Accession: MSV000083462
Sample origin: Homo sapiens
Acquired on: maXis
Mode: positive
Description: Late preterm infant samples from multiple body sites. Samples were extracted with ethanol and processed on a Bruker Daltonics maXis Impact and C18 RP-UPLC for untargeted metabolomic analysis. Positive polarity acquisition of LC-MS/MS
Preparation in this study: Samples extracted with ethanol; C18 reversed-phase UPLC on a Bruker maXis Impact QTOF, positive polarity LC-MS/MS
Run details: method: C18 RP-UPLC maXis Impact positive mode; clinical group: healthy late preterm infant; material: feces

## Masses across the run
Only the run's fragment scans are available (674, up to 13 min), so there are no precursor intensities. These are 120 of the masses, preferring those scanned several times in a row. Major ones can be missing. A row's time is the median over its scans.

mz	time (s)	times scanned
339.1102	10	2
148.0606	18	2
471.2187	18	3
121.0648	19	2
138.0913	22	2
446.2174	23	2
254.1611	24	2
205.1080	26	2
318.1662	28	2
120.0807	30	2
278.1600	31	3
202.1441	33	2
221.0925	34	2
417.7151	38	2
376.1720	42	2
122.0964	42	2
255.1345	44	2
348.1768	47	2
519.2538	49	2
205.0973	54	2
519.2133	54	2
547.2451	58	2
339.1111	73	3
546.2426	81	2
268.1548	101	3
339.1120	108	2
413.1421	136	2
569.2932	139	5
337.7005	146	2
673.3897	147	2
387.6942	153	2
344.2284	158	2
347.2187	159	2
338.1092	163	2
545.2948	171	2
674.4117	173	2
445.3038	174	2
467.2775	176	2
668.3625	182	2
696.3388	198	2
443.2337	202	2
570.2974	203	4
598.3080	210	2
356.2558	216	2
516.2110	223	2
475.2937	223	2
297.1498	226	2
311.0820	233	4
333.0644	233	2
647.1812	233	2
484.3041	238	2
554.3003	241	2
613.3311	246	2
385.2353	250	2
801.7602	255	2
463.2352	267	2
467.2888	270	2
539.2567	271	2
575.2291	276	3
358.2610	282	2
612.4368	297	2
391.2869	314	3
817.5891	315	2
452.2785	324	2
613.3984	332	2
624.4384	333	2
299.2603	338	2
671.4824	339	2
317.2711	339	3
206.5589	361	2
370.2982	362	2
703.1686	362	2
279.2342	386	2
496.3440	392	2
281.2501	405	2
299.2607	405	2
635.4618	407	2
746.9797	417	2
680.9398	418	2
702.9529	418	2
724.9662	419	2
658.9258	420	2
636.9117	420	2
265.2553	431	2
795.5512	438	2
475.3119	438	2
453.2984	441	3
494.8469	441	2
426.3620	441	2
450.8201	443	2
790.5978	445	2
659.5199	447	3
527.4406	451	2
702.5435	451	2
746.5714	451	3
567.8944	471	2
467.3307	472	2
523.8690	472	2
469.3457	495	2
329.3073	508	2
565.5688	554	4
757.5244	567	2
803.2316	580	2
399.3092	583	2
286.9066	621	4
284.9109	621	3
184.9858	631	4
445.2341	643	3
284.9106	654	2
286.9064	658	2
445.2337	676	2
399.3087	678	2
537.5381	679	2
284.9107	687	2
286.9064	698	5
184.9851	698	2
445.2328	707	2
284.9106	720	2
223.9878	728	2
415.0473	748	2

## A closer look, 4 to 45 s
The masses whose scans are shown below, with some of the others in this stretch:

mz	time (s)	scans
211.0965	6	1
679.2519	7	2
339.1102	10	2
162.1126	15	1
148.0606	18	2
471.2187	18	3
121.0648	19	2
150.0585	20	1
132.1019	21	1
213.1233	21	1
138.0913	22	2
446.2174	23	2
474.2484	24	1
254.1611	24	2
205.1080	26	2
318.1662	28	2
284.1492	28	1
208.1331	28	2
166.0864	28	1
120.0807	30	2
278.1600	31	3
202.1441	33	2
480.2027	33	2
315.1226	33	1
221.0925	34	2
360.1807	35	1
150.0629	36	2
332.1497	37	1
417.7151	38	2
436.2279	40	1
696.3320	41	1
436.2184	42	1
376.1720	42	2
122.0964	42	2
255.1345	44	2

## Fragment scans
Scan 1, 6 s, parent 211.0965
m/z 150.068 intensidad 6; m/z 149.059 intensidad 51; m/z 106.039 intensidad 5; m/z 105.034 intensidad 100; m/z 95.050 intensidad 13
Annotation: Likely 2-(2-Hydroxyethoxy)ethyl benzoate, O=C(OCCOCCO)c1ccccc1 (C11H14O4, [M+H]+). Likely class: Benzene and substituted derivatives.
Fragment ions: 95.050: C6H7O+ | 105.034: C7H5O+ benzoyl | 149.059: C9H9O2+ (*CCOC(=O)c1ccccc1)
Possible structures for C11H14O4 [M+H]+ (probability): 2-(2-Hydroxyethoxy)ethyl benzoate, O=C(OCCOCCO)c1ccccc1, p=0.76 | other, p=0.24

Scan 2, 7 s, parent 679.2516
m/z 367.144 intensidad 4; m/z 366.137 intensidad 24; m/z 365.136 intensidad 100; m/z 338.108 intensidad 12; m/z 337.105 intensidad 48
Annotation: Ranked ion formulas (unconfirmed): C29H43O18+, score 0.25. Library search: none.

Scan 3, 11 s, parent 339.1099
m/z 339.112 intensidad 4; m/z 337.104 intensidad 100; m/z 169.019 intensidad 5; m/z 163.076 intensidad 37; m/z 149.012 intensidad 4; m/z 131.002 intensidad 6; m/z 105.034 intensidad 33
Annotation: Tentatively Diethylene glycol dibenzoate, O=C(OCCOCCOC(=O)c1ccccc1)c1ccccc1 (C18H18O5, [M+Na]+). What was isolated is the M+2 isotope of that ion.

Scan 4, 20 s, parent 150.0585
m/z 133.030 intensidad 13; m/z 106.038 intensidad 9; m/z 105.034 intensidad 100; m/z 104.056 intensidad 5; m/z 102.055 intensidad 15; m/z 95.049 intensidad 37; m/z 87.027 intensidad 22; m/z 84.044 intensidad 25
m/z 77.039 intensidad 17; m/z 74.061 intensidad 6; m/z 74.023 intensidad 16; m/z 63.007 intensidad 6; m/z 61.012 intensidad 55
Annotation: The ion is C5H12NO2S+.

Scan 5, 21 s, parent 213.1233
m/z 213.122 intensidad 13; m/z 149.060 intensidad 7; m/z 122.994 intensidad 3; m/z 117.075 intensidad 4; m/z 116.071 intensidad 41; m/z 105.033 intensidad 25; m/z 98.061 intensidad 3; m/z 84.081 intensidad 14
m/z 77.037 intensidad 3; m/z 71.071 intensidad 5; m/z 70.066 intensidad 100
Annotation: Likely Pro-Pro, O=C(O)C1CCCN1C(=O)C1CCCN1 or a close isomer (C10H16N2O3, [M+H]+).
Fragment ions: 70.066: C4H8N+ | 84.081: C5H10N+ | 105.033: C7H5O+ | 116.071: C5H10NO2+ loss of C5H7NO | 149.060: C9H9O2+

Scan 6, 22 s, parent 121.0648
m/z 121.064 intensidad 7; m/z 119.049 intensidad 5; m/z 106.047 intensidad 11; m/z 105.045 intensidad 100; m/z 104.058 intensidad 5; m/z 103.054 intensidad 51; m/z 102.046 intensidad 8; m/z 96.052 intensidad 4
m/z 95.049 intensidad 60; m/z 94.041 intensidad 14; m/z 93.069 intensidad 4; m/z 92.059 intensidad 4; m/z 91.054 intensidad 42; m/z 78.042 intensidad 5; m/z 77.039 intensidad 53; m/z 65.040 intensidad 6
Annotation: The ion is C8H9O+.
Fragment ions: 65.040: C5H5+ loss of C3H4O | 77.039: C6H5+ loss of C2H4O | 91.054: C7H7+ loss of CH2O | 93.069: C7H9+ loss of CO | 95.049: C6H7O+ loss of C2H2 | 103.054: C8H7+ loss of H2O | 121.064: C8H9O+ precursor

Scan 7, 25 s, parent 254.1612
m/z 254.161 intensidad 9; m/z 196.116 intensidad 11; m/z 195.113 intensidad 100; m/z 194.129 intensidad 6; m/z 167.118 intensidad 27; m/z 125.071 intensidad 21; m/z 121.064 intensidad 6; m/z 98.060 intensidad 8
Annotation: Tentatively Verpacamide A, NC(N)=NCCCC1NC(=O)C2CCCN2C1=O or a related isomer (C11H19N5O2, [M+H]+).
Fragment ions: 98.060: C5H8NO+ | 121.064: C8H9O+ | 125.071: C6H9N2O+ | 167.118: C9H15N2O+ loss of C2H5N3O | 194.129: C10H16N3O+ loss of CH4N2O | 195.113: C10H15N2O2+ loss of CH5N3 | 254.161: C11H20N5O2+ precursor

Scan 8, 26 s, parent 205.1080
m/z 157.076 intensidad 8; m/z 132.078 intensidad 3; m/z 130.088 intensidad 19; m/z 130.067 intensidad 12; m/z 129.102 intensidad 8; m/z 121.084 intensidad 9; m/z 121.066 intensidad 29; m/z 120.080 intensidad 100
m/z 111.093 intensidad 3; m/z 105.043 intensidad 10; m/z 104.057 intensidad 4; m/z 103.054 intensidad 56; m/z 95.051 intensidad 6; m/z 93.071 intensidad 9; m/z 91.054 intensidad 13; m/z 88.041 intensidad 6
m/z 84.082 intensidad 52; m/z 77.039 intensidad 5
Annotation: Small ions: 84.082 C5H10N+. Commonly read as 84.082 (lysine or pipecolate immonium), though other structures fit. No formula scored well. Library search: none.

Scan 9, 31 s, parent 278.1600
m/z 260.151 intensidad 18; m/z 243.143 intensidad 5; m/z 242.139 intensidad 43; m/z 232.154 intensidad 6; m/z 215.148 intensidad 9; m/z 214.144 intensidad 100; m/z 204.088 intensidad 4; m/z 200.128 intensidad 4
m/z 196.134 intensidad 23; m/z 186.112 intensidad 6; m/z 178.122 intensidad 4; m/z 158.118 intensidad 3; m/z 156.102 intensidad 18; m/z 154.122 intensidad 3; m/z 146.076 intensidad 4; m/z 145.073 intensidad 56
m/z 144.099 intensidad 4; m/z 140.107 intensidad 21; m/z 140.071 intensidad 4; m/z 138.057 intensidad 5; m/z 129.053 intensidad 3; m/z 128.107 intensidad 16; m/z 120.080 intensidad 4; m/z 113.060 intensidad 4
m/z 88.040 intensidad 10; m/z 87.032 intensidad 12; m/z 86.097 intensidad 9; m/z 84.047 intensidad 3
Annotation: Ion C12H24NO6+, likely [M+H]+ of C12H23NO6; structure open.
Fragment ions: 86.097: C5H12N+ | 88.040: C3H6NO2+ | 120.080: C8H10N+ | 128.107: C7H14NO+ | 138.057: C7H8NO2+ | 140.107: C8H14NO+ | 156.102: C8H14NO2+ | 186.112: C9H16NO3+ loss of C3H8O3 | 196.134: C11H18NO2+ | 214.144: C11H20NO3+ loss of CH2O2 + H2O | 232.154: C11H22NO4+ loss of CH2O2 | 242.139: C12H20NO4+ loss of 2 H2O | 260.151: C12H22NO5+ loss of H2O

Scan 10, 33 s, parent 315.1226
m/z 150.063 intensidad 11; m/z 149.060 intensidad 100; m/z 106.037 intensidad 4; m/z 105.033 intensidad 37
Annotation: Likely Diethylene glycol dibenzoate, O=C(OCCOCCOC(=O)c1ccccc1)c1ccccc1 (C18H18O5, [M+H]+). This scan alone may not settle the call.
Fragment ions: 105.033: C7H5O+ benzoyl | 149.060: C9H9O2+ (*CCOC(=O)c1ccccc1)
Possible structures for C18H18O5 [M+H]+ (probability): Diethylene glycol dibenzoate, O=C(OCCOCCOC(=O)c1ccccc1)c1ccccc1, p=0.81 | other, p=0.19

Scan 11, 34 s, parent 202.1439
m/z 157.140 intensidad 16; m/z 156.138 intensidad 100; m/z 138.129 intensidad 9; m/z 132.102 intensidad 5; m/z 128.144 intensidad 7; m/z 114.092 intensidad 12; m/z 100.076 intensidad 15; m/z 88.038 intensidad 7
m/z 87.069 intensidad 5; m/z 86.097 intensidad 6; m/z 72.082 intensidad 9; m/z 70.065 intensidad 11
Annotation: Ion C10H20NO3+, likely [M+H]+ of C10H19NO3; structure open.
Fragment ions: 70.065: C4H8N+ | 72.082: C4H10N+ | 86.097: C5H12N+ | 88.038: C3H6NO2+ | 100.076: C5H10NO+ | 114.092: C6H12NO+ loss of C4H8O2 | 128.144: C8H18N+ loss of C2H2O3 | 132.102: C6H14NO2+ loss of C4H6O | 138.129: C9H16N+ loss of CH2O2 + H2O | 156.138: C9H18NO+ loss of CH2O2
Possible structures for C10H19NO3 [M+H]+ (probability): CC(=O)C(C)NC(CC(C)C)C(=O)O (in silico), p=0.08 | CCC(C)C(NC(C)C(C)=O)C(=O)O (in silico), p=0.07 | other, p=0.85

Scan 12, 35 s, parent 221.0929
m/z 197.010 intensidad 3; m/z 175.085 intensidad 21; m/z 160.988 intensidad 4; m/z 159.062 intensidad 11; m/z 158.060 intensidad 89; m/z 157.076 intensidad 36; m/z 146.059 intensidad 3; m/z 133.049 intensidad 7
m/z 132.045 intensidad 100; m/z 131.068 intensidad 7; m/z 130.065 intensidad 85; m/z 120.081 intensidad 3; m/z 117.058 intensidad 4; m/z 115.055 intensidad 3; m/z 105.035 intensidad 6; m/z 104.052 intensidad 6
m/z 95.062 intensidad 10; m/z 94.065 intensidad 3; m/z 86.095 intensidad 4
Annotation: Ion C11H13N2O3+, likely [M+H]+ of C11H12N2O3; structure open.
Fragment ions: 95.062: C5H7N2+ | 104.052: C7H6N+ | 105.035: C7H5O+ | 130.065: C9H8N+ loss of C2H5NO3 | 132.045: C8H6NO+ loss of C3H7NO2 | 157.076: C10H9N2+ loss of CH2O2 + H2O | 158.060: C10H8NO+ loss of CH5NO2
Possible structures for C11H12N2O3 [M+H]+ (probability): Oxindolylalanine, NC(CC1C(=O)Nc2ccccc21)C(=O)O, p=0.39 | 2-amino-3-(3-hydroxyindol-3-yl)propanoic acid, NC(CC1(O)C=Nc2ccccc21)C(=O)O, p=0.05 | 2-(3-amino-2-oxo-3,4-dihydro-1H-quinolin-4-yl)acetic acid, NC1C(=O)Nc2ccccc2C1CC(=O)O, p=0.04 | NC1CC2(O)C(O)c3ccccc3N2C1=O (in silico), p=0.03 | other, p=0.49

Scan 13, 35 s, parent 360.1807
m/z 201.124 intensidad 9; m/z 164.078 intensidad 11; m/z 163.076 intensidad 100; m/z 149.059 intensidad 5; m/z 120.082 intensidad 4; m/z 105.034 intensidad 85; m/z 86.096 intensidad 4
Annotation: Tentatively Di(propylene glycol) dibenzoate, CC(COCC(C)OC(=O)c1ccccc1)OC(=O)c1ccccc1 (C20H22O5, [M+NH4]+).
Fragment ions: 105.034: C7H5O+ | 149.059: C9H9O2+ | 163.076: C10H11O2+
Possible structures for C20H22O5 [M+NH4]+ (probability): Di(propylene glycol) dibenzoate, CC(COCC(C)OC(=O)c1ccccc1)OC(=O)c1ccccc1, p=0.62 | 2-(2-benzoyloxypropoxy)propyl benzoate, CC(COC(=O)c1ccccc1)OCC(C)OC(=O)c1ccccc1, p=0.14 | 2-(1-benzoyloxypropan-2-yloxy)propyl benzoate, CC(COC(=O)c1ccccc1)OC(C)COC(=O)c1ccccc1, p=0.06 | 3-(3-benzoyloxypropoxy)propyl benzoate, O=C(OCCCOCCCOC(=O)c1ccccc1)c1ccccc1, p=0.04 | other, p=0.14

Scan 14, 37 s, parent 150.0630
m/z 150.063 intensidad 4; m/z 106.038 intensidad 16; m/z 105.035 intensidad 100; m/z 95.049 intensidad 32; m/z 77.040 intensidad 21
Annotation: The ion is C9H9O2+. What was isolated is the M+1 isotope of that ion.

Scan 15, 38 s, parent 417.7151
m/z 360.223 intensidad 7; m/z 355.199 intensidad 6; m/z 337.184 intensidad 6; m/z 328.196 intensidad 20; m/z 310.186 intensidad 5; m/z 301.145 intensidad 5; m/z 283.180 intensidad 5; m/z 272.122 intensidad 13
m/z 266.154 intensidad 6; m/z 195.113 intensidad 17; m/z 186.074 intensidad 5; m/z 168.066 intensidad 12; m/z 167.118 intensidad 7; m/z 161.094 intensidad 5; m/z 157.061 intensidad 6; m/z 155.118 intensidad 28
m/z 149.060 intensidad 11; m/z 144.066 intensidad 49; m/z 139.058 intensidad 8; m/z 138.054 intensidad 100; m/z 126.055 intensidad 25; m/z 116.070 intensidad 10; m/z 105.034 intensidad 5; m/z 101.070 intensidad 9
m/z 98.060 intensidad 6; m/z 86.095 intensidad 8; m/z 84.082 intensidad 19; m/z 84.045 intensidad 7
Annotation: Small ions: 116.070 C5H10NO2+, 101.070 C4H9N2O+, 84.082 C5H10N+. Commonly read as 84.082 (lysine or pipecolate immonium), though other structures fit. No formula scored well. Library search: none.

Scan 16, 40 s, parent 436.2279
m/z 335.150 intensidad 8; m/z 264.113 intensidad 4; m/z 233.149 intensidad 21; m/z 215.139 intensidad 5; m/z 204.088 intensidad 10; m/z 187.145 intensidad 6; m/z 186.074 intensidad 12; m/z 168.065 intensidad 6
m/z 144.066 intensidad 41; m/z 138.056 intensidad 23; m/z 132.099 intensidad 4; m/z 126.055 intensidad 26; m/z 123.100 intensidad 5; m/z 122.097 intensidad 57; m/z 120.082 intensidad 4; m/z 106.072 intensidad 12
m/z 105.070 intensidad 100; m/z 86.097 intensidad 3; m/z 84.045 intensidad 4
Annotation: Tentative composition C18H34N3O9+. This scan alone may not settle the call.
Fragment ions: 105.070: C8H9+ | 120.082: C8H10N+ | 122.097: C8H12N+ | 126.055: C6H8NO2+ | 138.056: C7H8NO2+ | 144.066: C6H10NO3+ | 168.065: C8H10NO3+ | 186.074: C3H12N3O6+ | 187.145: C9H19N2O2+ | 204.088: C8H14NO5+ | 215.139: C10H19N2O3+ | 233.149: C10H21N2O4+
Possible structures for C18H33N3O9 [M+H]+ (probability): CC(=O)NC1C(OC(C)C(N)C(=O)NC(CC(C)C)C(=O)O)OC(CO)C(O)C1O (in silico), p=0.07 | CCC(C)C(NC(=O)C(N)C(C)OC1OC(CO)C(O)C(O)C1NC(C)=O)C(=O)O (in silico), p=0.04 | other, p=0.89

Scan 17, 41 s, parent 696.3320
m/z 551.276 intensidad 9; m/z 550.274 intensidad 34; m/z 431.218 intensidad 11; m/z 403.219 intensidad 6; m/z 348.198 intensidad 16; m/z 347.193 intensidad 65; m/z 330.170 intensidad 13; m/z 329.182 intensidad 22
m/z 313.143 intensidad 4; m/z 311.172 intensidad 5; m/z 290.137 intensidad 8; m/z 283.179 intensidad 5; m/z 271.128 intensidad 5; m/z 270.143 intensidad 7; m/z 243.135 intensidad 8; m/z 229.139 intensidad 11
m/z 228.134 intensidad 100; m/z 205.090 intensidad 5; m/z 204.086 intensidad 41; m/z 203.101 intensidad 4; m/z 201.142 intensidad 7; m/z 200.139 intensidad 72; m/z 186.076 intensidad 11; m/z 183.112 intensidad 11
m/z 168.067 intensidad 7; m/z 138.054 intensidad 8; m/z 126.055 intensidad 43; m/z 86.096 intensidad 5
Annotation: Ion C28H50N5O15+, likely [M+H]+ of C28H49N5O15; structure open.
Fragment ions: 86.096: C5H12N+ | 126.055: C6H8NO2+ | 168.067: C8H10NO3+ | 200.139: C9H18N3O2+ | 243.135: C11H19N2O4+ | 270.143: C7H20N5O6+ | 347.193: C14H27N4O6+
Possible structures for C28H49N5O15 [M+H]+ (probability): CC(=O)NC1C(NC(=O)CC(N)C(=O)NC(CC(C)C)C(=O)NC(C(=O)O)C(C)OC2OC(C)C(O)C(O)C2O)OC(CO)C(O)C1O (in silico), p=0.12 | other, p=0.88

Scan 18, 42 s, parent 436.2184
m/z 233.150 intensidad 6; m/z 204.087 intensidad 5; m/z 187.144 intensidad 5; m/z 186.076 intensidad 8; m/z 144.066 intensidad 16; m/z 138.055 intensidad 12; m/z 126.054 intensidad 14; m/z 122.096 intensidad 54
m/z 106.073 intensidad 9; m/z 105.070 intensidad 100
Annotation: Ion C18H31N5NaO6+, likely [M+Na]+ of C18H31N5O6; structure open. This ion alone may not settle the call.
Fragment ions: 144.066: C6H10NO3+ | 233.150: C10H21N2O4+

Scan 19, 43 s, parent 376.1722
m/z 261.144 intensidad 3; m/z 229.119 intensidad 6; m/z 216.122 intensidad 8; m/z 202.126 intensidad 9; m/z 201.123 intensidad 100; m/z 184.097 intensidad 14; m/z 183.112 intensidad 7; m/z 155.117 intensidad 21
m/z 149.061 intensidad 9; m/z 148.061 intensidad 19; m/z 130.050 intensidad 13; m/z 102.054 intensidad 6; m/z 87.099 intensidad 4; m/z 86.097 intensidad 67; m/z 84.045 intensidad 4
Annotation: Ion C15H26N3O8+, likely [M+H]+ of C15H25N3O8; structure open.
Fragment ions: 86.097: C5H12N+ | 102.054: C4H8NO2+ | 130.050: C5H8NO3+ | 148.061: C5H10NO4+ | 149.061: C9H9O2+ | 155.117: C8H15N2O+ | 184.097: C9H14NO3+ | 201.123: C9H17N2O3+ | 216.122: C10H18NO4+ | 229.119: C10H17N2O4+
Possible structures for C15H25N3O8 [M+H]+ (probability): Asp-Ile-Glu, CCC(C)C(NC(=O)C(N)CC(=O)O)C(=O)NC(CCC(=O)O)C(=O)O, p=0.11 | Asp-Leu-Glu, CC(C)CC(NC(=O)C(N)CC(=O)O)C(=O)NC(CCC(=O)O)C(=O)O, p=0.09 | CC(C)CC(NC(=O)CC(N)C(=O)O)C(=O)NC(CCC(=O)O)C(=O)O (in silico), p=0.04 | other, p=0.76

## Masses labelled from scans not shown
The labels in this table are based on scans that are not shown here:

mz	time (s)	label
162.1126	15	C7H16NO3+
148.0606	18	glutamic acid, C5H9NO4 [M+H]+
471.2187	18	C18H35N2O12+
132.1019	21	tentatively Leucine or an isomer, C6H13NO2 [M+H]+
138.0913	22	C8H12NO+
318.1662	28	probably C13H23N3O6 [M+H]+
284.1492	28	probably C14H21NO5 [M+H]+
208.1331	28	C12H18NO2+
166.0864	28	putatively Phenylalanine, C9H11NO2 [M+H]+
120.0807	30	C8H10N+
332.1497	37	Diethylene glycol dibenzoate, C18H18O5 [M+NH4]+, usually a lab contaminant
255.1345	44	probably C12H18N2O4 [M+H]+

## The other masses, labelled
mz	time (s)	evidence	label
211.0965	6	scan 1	likely 2-(2-Hydroxyethoxy)ethyl benzoate, C11H14O4 [M+H]+, usually a lab contaminant
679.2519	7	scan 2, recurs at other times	not assigned (perhaps background, or a peak's tail)
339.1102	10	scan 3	perhaps an isotope peak of C18H18NaO5+
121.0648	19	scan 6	C8H9O+
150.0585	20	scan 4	probably C5H12NO2S+
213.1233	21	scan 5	likely Pro-Pro or an isomer, C10H16N2O3 [M+H]+
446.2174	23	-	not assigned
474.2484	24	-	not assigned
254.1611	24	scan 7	tentatively Verpacamide A or an isomer, C11H19N5O2 [M+H]+
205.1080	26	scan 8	not assigned
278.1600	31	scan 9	probably C12H23NO6 [M+H]+
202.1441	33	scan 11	probably C10H19NO3 [M+H]+
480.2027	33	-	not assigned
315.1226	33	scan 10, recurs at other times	likely Diethylene glycol dibenzoate, C18H18O5 [M+H]+, usually a lab contaminant (perhaps background, or a peak's tail)
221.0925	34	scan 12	probably C11H12N2O3 [M+H]+
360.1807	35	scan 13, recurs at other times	tentatively Di(propylene glycol) dibenzoate, C20H22O5 [M+NH4]+, usually a lab contaminant (perhaps background, or a peak's tail)
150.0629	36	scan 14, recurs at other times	perhaps an isotope peak of C9H9O2+ (perhaps background, or a peak's tail)
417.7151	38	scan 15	not assigned
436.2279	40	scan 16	tentatively C18H34N3O9+
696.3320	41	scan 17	probably C28H49N5O15 [M+H]+
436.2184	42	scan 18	probably C18H31N5O6 [M+Na]+
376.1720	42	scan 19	probably C15H25N3O8 [M+H]+
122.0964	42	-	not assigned